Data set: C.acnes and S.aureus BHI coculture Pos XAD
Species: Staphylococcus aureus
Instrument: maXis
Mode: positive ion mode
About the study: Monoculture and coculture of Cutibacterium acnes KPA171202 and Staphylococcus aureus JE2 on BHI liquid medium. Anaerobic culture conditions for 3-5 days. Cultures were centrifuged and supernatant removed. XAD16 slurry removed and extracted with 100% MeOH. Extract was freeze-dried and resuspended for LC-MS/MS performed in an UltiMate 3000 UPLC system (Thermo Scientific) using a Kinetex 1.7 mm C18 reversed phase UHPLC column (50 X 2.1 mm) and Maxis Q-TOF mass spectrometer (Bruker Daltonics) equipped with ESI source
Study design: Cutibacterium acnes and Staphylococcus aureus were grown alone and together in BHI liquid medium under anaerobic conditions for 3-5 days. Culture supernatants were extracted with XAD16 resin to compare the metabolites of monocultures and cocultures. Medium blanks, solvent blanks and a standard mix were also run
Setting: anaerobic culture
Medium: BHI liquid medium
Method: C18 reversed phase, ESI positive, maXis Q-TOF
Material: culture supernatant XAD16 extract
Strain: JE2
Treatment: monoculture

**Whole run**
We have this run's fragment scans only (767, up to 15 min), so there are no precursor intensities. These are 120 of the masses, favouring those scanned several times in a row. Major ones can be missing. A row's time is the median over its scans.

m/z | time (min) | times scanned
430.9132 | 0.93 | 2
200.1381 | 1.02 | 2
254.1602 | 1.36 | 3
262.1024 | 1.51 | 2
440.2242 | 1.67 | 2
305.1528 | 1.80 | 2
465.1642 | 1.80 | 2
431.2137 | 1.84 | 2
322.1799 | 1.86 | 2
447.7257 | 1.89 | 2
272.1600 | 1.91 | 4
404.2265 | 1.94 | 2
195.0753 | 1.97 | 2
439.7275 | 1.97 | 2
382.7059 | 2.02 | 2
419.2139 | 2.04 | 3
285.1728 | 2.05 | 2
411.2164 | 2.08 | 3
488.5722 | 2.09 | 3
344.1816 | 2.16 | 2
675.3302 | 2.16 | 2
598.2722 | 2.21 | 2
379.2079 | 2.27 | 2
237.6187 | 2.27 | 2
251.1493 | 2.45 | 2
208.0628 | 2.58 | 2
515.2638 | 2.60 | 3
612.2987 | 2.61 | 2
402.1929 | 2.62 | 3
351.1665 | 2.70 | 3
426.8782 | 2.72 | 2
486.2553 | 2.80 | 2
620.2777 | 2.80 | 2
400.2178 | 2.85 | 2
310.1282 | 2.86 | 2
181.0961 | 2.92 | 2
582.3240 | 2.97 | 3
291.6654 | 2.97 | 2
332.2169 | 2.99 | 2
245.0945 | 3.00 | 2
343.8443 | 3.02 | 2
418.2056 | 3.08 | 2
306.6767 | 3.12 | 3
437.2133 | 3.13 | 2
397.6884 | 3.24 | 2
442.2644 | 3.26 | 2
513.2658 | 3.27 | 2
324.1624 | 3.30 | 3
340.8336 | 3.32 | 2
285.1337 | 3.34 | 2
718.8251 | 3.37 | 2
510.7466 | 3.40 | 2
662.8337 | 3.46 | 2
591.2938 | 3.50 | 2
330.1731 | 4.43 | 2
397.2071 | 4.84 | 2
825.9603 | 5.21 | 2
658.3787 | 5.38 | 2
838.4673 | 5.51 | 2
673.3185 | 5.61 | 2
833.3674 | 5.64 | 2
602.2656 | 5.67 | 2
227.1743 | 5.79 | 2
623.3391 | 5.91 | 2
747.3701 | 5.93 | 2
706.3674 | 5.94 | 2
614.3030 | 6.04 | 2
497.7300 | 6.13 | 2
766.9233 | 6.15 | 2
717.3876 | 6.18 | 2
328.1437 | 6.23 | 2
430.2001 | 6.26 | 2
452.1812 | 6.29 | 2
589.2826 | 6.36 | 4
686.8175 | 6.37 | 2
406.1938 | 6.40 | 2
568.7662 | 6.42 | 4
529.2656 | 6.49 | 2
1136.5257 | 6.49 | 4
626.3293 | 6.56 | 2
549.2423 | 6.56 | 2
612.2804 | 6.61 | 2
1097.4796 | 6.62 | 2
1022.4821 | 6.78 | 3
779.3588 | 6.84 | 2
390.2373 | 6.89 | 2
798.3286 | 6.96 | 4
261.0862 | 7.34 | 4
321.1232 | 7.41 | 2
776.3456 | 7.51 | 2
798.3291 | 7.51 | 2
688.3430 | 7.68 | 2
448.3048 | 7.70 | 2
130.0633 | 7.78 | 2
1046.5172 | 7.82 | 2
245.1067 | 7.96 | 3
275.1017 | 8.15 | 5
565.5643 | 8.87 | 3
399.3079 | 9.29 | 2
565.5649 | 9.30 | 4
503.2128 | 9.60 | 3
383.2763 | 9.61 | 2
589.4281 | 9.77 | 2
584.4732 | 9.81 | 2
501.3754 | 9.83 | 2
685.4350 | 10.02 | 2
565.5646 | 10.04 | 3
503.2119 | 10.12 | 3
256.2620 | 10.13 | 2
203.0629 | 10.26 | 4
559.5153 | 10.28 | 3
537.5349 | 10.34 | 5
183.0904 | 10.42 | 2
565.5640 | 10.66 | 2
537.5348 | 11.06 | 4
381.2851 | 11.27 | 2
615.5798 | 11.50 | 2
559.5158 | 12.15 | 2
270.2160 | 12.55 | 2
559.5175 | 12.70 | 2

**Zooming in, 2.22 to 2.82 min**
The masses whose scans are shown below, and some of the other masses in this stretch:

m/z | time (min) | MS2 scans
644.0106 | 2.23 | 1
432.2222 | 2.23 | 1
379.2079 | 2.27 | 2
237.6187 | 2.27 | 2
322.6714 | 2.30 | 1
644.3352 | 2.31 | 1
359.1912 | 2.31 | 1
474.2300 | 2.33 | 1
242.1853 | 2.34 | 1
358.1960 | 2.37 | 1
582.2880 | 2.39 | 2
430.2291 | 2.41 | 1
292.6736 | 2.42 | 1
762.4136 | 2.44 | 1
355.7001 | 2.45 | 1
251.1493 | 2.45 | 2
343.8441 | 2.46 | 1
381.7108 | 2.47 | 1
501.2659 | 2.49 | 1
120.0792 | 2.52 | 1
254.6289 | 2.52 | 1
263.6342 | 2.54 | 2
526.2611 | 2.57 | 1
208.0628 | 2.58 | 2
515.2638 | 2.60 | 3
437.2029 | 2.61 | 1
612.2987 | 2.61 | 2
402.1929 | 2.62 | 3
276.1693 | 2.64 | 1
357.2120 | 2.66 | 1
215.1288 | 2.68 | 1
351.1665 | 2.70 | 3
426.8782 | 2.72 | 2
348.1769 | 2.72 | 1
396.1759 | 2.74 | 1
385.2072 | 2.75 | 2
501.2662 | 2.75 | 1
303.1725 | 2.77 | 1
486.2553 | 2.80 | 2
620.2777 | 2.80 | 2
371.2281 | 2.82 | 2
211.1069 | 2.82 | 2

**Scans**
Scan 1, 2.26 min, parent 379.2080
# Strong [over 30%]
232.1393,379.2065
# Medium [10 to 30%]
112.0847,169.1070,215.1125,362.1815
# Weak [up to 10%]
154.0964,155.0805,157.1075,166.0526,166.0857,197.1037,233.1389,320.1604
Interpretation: Likely Arg-Gly-Phe, NC(N)=NCCCC(N)C(=O)NCC(=O)NC(Cc1ccccc1)C(=O)O or a close isomer (C17H26N6O4, [M+H]+). (p = 0.72). Class: Polypeptides.
Assigned peaks: m/z 154.0964 C7H12N3O+ | m/z 155.0805 C7H11N2O2+ | m/z 157.1075 C6H13N4O+ | m/z 166.0526 C11H6N2+• | m/z 166.0857 C9H12NO2+ | m/z 169.1070 C7H13N4O+ | m/z 215.1125 C8H15N4O3+ (loss of C9H12N2O) | m/z 232.1393 C8H18N5O3+ (loss of C9H9NO) | m/z 233.1389 C12H17N4O+ (loss of C5H10N2O3) | m/z 320.1604 C16H22N3O4+ (loss of CH5N3) | m/z 362.1815 C17H24N5O4+ (loss of NH3) | m/z 379.2065 C17H27N6O4+ precursor

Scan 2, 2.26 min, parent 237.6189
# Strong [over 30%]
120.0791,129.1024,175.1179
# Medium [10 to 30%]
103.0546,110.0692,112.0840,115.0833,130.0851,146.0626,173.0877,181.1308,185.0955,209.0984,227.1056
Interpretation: No confident match or formula.

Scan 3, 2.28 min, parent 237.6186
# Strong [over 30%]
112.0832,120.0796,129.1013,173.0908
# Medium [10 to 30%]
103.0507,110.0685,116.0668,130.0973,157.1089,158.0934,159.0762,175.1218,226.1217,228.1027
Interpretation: No confident match or formula.

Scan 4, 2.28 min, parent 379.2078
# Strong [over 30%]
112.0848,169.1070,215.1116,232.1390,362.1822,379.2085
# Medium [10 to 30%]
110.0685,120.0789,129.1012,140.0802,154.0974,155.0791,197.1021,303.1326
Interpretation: Likely Arg-Gly-Phe, NC(N)=NCCCC(N)C(=O)NCC(=O)NC(Cc1ccccc1)C(=O)O or a close isomer (C17H26N6O4, [M+H]+). (p = 0.71).
Assigned peaks: m/z 129.1012 C6H13N2O+ | m/z 154.0974 C7H12N3O+ | m/z 155.0791 C5H9N5O+• | m/z 169.1070 C7H13N4O+ | m/z 197.1021 C8H13N4O2+ (loss of C9H14N2O2) | m/z 232.1390 C8H18N5O3+ (loss of C9H9NO) | m/z 362.1822 C17H24N5O4+ (loss of NH3) | m/z 379.2085 C17H27N6O4+ precursor

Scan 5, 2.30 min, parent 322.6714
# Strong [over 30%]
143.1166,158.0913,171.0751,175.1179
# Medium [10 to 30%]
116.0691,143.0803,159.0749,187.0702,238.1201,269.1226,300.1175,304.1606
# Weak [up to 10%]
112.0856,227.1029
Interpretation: Unassigned.

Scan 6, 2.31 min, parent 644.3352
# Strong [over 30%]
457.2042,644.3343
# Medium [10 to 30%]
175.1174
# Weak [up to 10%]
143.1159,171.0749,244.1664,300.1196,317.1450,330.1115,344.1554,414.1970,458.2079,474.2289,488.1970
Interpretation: Ion C26H46N9O10+, likely [M+H]+ of C26H45N9O10; structure open. (p = 0.81).
Assigned peaks: m/z 175.1174 C6H15N4O2+ | m/z 414.1970 C17H28N5O7+ | m/z 488.1970 C19H30N5O10+ (loss of C7H16N4) | m/z 644.3343 C26H46N9O10+ precursor

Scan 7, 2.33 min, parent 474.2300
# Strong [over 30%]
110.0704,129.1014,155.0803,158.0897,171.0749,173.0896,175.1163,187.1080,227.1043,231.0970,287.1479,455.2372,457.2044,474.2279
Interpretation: Mass differences fit NH3 to 457.2044. By mass alone: 110.0704 C5H8N3+.

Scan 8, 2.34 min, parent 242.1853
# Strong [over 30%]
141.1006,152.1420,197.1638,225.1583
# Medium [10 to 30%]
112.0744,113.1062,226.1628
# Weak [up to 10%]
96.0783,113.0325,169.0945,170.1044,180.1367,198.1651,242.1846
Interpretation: Ion C12H24N3O2+, likely [M+H]+ of C12H23N3O2; structure open. (p = 0.85).
Ranked candidates for C12H23N3O2 [M+H]+: 3-(4-aminobutyl)-6-(2-methylpropyl)piperazine-2,5-dione, CC(C)CC1NC(=O)C(CCCCN)NC1=O 0.25 | 3-(4-aminobutyl)-6-[(2S)-butan-2-yl]piperazine-2,5-dione, CCC(C)C1NC(=O)C(CCCCN)NC1=O (in silico) 0.06 | not listed 0.69
Assigned peaks: m/z 112.0744 C6H10NO+ (loss of C6H14N2O) | m/z 113.1062 C6H13N2+ (loss of C6H11NO2) | m/z 152.1420 C10H18N+ (loss of C2H6N2O2) | m/z 180.1367 C11H18NO+ (loss of CH6N2O) | m/z 197.1638 C11H21N2O+ (loss of CH3NO) | m/z 225.1583 C12H21N2O2+ (loss of NH3) | m/z 242.1846 C12H24N3O2+ precursor

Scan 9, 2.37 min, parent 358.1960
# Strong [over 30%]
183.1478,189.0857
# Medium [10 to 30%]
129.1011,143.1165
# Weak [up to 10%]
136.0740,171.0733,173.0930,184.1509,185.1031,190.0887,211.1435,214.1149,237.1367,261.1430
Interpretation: Tentatively Pro-Ile-Glu, CCC(C)C(NC(=O)C1CCCN1)C(=O)NC(CCC(=O)O)C(=O)O or a related isomer (C16H27N3O6, [M+H]+). (p = 0.50).
Assigned peaks: m/z 129.1011 C6H13N2O+ | m/z 143.1165 C7H15N2O+ | m/z 183.1478 C10H19N2O+ (loss of C6H9NO5) | m/z 189.0857 C7H13N2O4+ (loss of C9H15NO2) | m/z 211.1435 C11H19N2O2+ (loss of C5H9NO4) | m/z 261.1430 C11H21N2O5+ (loss of C5H7NO)

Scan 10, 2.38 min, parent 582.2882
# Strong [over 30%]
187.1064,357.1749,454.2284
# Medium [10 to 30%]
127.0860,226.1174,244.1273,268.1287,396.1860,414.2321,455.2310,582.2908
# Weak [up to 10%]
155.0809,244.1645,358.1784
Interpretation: Ion C25H40N7O9+, likely [M+H]+ of C25H39N7O9; structure open. (p = 0.76).
Ranked candidates for C25H39N7O9 [M+H]+: CC(N)C(=O)NCC(=O)N1CCCC1C(=O)N1CC(O)CC1C(=O)NCC(=O)N1CCCC1C(=O)NC(C)C(=O)O (in silico) 0.16 | not listed 0.84
Assigned peaks: m/z 127.0860 C6H11N2O+ | m/z 155.0809 C7H11N2O2+ | m/z 187.1064 C8H15N2O3+ | m/z 226.1174 C10H16N3O3+ | m/z 244.1645 C11H22N3O3+ | m/z 357.1749 C15H25N4O6+ | m/z 396.1860 C17H26N5O6+ (loss of C8H14N2O3) | m/z 414.2321 C18H32N5O6+ (loss of C7H8N2O3) | m/z 454.2284 C20H32N5O7+ (loss of C5H8N2O2) | m/z 582.2908 C25H40N7O9+ precursor

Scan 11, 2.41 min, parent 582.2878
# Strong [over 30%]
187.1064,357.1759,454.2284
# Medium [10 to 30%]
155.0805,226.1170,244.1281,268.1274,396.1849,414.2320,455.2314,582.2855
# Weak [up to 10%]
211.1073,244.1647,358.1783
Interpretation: Ion C25H40N7O9+, likely [M+H]+ of C25H39N7O9; structure open. (p = 0.76).
Ranked candidates for C25H39N7O9 [M+H]+: CC(N)C(=O)NCC(=O)N1CCCC1C(=O)N1CC(O)CC1C(=O)NCC(=O)N1CCCC1C(=O)NC(C)C(=O)O (in silico) 0.16 | not listed 0.84
Assigned peaks: m/z 155.0805 C7H11N2O2+ | m/z 187.1064 C8H15N2O3+ | m/z 211.1073 C10H15N2O3+ | m/z 226.1170 C10H16N3O3+ | m/z 244.1281 C10H18N3O4+ | m/z 244.1647 C11H22N3O3+ | m/z 268.1274 C12H18N3O4+ | m/z 357.1759 C15H25N4O6+ | m/z 454.2284 C20H32N5O7+ (loss of C5H8N2O2) | m/z 582.2855 C25H40N7O9+ precursor

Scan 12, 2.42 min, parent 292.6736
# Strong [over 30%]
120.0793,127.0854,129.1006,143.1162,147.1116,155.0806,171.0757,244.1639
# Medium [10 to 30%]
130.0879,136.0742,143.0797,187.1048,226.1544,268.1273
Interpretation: No confident match or formula.

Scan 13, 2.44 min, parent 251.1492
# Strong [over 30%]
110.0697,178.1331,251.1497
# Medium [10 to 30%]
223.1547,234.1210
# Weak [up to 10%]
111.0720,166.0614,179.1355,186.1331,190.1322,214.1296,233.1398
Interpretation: Composition C12H19N4O2+; not identified further.

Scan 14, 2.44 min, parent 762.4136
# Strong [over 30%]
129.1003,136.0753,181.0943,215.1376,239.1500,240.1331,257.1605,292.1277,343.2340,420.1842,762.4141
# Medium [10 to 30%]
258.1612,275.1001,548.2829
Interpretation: Ion C35H56N9O10+, likely [M+H]+ of C35H55N9O10; structure open. (p = 0.90).
Ranked candidates for C35H55N9O10 [M+H]+: CC(C)C(NC(=O)C1CCCN1C(=O)C(CCCCN)NC(=O)C(CCC(N)=O)NC(=O)C(CCC(N)=O)NC(=O)C(N)Cc1ccc(O)cc1)C(=O)O (in silico) 0.21 | not listed 0.79
Assigned peaks: m/z 136.0753 C8H10NO+ | m/z 215.1376 C10H19N2O3+ | m/z 239.1500 C11H19N4O2+ | m/z 240.1331 C11H18N3O3+ | m/z 257.1605 C11H21N4O3+ | m/z 762.4141 C35H56N9O10+ precursor

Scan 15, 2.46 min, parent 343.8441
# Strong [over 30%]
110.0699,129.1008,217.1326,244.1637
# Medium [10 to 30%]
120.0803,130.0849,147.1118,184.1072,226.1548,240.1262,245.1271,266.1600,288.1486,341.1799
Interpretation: By mass alone: 120.0803 C8H10N+.

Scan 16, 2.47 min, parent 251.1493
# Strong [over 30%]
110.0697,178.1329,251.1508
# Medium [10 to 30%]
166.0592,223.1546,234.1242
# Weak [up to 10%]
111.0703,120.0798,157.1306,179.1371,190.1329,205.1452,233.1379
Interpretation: Composition C12H19N4O2+; not identified further.

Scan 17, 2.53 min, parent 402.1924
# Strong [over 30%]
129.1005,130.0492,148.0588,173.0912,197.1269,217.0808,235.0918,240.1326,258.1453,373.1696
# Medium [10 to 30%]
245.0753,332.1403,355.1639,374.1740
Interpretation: By mass alone: 173.0912 C7H13N2O3+, 130.0492 C5H8NO3+.

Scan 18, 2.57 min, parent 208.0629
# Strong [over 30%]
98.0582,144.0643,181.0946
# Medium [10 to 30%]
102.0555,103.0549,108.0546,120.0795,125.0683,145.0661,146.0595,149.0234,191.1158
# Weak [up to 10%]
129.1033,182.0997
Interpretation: Tentative composition C7H14NO4S+. A better scan would help confirm this.

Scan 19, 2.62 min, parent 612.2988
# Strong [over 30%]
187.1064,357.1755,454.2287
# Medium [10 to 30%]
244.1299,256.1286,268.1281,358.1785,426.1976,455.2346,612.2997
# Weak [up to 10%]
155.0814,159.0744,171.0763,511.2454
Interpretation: Tentative composition C26H42N7O10+. (p = 0.68).
Assigned peaks: m/z 155.0814 C7H11N2O2+ | m/z 171.0763 C7H11N2O3+ | m/z 187.1064 C8H15N2O3+ | m/z 426.1976 C18H28N5O7+ (loss of C8H14N2O3) | m/z 454.2287 C20H32N5O7+ (loss of C6H10N2O3) | m/z 612.2997 C26H42N7O10+ precursor

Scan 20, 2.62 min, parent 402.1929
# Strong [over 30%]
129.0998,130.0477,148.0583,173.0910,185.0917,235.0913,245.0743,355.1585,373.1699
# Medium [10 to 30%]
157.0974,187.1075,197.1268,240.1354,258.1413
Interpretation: By mass alone: 173.0910 C7H13N2O3+.

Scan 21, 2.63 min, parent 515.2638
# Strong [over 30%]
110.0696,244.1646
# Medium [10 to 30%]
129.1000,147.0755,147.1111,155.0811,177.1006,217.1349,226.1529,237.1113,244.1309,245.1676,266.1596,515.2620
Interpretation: By mass alone: 147.0755 C5H11N2O3+.

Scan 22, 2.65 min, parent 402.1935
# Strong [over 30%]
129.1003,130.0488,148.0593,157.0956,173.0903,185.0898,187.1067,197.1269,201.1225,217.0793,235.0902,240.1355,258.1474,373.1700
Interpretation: By mass alone: 130.0488 C5H8NO3+.

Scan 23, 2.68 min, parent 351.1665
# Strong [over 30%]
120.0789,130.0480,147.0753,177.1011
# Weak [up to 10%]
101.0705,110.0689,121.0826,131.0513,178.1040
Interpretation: Composition C16H23N4O5+; not identified further. (p = 0.97).
Assigned peaks: m/z 101.0705 C4H9N2O+ | m/z 147.0753 C5H11N2O3+ | m/z 177.1011 C10H13N2O+ (loss of C6H10N2O4)

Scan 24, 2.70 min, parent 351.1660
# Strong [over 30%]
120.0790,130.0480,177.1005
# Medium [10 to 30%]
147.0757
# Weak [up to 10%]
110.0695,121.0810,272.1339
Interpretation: Composition C16H23N4O5+; not identified further.

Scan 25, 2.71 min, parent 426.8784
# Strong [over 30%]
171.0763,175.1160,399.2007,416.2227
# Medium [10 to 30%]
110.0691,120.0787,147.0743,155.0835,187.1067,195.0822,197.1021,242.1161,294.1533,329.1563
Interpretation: Unknown.

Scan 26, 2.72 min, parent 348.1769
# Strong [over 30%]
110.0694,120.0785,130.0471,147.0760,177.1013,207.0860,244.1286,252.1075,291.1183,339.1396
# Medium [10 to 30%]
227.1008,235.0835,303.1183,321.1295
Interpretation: Mass differences fit C2H7N to 303.1183.

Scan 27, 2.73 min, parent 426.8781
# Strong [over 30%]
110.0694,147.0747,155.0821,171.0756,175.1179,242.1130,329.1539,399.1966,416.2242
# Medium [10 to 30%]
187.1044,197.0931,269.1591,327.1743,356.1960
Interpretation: By mass alone: 171.0756 C7H11N2O3+.

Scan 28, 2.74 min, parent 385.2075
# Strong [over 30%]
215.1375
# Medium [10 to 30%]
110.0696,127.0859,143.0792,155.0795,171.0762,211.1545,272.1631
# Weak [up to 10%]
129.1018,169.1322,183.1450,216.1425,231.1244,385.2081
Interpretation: Tentative composition C17H29N4O6+. (p = 0.56).
Assigned peaks: m/z 127.0859 C6H11N2O+ | m/z 129.1018 C6H13N2O+ | m/z 169.1322 C9H17N2O+ | m/z 171.0762 C7H11N2O3+ | m/z 211.1545 C10H19N4O+ (loss of C7H10O5) | m/z 215.1375 C10H19N2O3+ (loss of C7H10N2O3) | m/z 272.1631 C15H20N4O+• | m/z 385.2081 C17H29N4O6+ precursor

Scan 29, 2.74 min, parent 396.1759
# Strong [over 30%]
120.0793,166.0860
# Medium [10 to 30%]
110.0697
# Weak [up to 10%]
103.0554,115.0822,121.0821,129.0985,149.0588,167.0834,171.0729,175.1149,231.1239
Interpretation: Tentative composition C18H26N3O7+. This spectrum alone may not be enough to confirm it.

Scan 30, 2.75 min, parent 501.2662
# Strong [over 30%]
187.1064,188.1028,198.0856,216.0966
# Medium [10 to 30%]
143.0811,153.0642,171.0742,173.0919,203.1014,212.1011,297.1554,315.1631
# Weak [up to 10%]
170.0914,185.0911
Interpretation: Tentative composition C21H37N6O8+. (p = 0.55).
Assigned peaks: m/z 143.0811 C6H11N2O2+ | m/z 153.0642 C5H7N5O+• | m/z 170.0914 C7H12N3O2+ | m/z 171.0742 C5H9N5O2+• | m/z 173.0919 C7H13N2O3+ | m/z 185.0911 C8H13N2O3+ | m/z 187.1064 C8H15N2O3+ | m/z 188.1028 C7H14N3O3+ | m/z 203.1014 C8H15N2O4+ | m/z 216.0966 C8H14N3O4+ | m/z 297.1554 C13H21N4O4+

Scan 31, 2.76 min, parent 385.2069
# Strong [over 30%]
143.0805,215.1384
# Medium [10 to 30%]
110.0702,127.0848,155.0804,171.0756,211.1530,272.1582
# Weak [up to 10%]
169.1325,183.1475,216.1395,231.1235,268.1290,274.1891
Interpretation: Tentative composition C17H29N4O6+. (p = 0.56).
Assigned peaks: m/z 110.0702 C5H8N3+ | m/z 143.0805 C6H11N2O2+ | m/z 155.0804 C7H11N2O2+ | m/z 169.1325 C9H17N2O+ | m/z 171.0756 C7H11N2O3+ | m/z 183.1475 C10H19N2O+ | m/z 215.1384 C10H19N2O3+ (loss of C7H10N2O3) | m/z 268.1290 C12H18N3O4+ (loss of C5H11NO2) | m/z 272.1582 C12H22N3O4+ (loss of C5H7NO2) | m/z 274.1891 C16H24N3O+ (loss of CH5NO5)

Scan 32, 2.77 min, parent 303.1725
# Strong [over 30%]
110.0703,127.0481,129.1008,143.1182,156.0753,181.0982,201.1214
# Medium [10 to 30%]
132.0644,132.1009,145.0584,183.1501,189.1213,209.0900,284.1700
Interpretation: By mass alone: 143.1182 C7H15N2O+, 132.0644 C5H10NO3+.

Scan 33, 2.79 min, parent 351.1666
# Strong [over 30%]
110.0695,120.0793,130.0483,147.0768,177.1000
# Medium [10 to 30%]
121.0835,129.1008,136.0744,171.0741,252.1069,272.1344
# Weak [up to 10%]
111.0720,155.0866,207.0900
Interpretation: Tentatively Gly-Phe-Gln, NCC(=O)NC(Cc1ccccc1)C(=O)NC(CCC(N)=O)C(=O)O or a related isomer (C16H22N4O5, [M+H]+). (p = 0.51).
Ranked candidates for C16H22N4O5 [M+H]+: Gly-Phe-Gln, NCC(=O)NC(Cc1ccccc1)C(=O)NC(CCC(N)=O)C(=O)O 0.35 | not listed 0.65
Assigned peaks: m/z 120.0793 C8H10N+ | m/z 129.1008 C6H13N2O+ | m/z 136.0744 C8H10NO+ | m/z 147.0768 C5H11N2O3+ | m/z 207.0900 C14H11N2+ | m/z 272.1344 C12H20N2O5+•

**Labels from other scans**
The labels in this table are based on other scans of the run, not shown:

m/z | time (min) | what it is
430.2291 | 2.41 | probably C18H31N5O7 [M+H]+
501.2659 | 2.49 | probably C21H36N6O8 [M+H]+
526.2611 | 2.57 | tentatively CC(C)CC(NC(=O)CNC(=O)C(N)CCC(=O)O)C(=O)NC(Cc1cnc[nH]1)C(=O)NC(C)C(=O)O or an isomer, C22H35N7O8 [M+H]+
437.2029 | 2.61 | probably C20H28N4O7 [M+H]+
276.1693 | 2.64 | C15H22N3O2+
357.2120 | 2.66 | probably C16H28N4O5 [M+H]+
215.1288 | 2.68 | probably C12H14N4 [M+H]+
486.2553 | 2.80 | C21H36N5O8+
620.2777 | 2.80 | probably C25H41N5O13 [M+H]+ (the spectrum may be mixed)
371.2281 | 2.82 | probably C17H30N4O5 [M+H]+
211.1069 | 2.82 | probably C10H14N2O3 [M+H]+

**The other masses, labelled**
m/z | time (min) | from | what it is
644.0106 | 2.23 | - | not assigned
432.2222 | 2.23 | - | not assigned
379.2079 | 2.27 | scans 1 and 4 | likely Arg-Gly-Phe or an isomer, C17H26N6O4 [M+H]+
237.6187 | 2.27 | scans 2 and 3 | not assigned
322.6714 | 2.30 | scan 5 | not assigned
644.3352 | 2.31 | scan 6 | probably C26H45N9O10 [M+H]+
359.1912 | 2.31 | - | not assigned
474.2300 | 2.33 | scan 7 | not assigned
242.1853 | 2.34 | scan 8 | probably C12H23N3O2 [M+H]+
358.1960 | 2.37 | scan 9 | tentatively Pro-Ile-Glu or an isomer, C16H27N3O6 [M+H]+
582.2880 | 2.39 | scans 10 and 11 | probably C25H39N7O9 [M+H]+
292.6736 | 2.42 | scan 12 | not assigned
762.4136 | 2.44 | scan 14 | probably C35H55N9O10 [M+H]+
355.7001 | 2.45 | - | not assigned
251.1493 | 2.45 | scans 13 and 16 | probably C12H19N4O2+
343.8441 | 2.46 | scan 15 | not assigned
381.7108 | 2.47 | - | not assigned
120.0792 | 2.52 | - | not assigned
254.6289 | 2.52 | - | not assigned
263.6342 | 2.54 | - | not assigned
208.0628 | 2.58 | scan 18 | tentatively C7H14NO4S+
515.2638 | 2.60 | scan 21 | not assigned
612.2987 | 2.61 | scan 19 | tentatively C26H42N7O10+
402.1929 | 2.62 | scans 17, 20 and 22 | not assigned
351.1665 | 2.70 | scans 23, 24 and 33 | tentatively Gly-Phe-Gln or an isomer, C16H22N4O5 [M+H]+
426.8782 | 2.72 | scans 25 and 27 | not assigned
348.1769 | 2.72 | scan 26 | not assigned
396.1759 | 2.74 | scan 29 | tentatively C18H26N3O7+
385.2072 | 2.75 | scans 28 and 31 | tentatively C17H29N4O6+
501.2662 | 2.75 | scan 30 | tentatively C21H37N6O8+
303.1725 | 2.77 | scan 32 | not assigned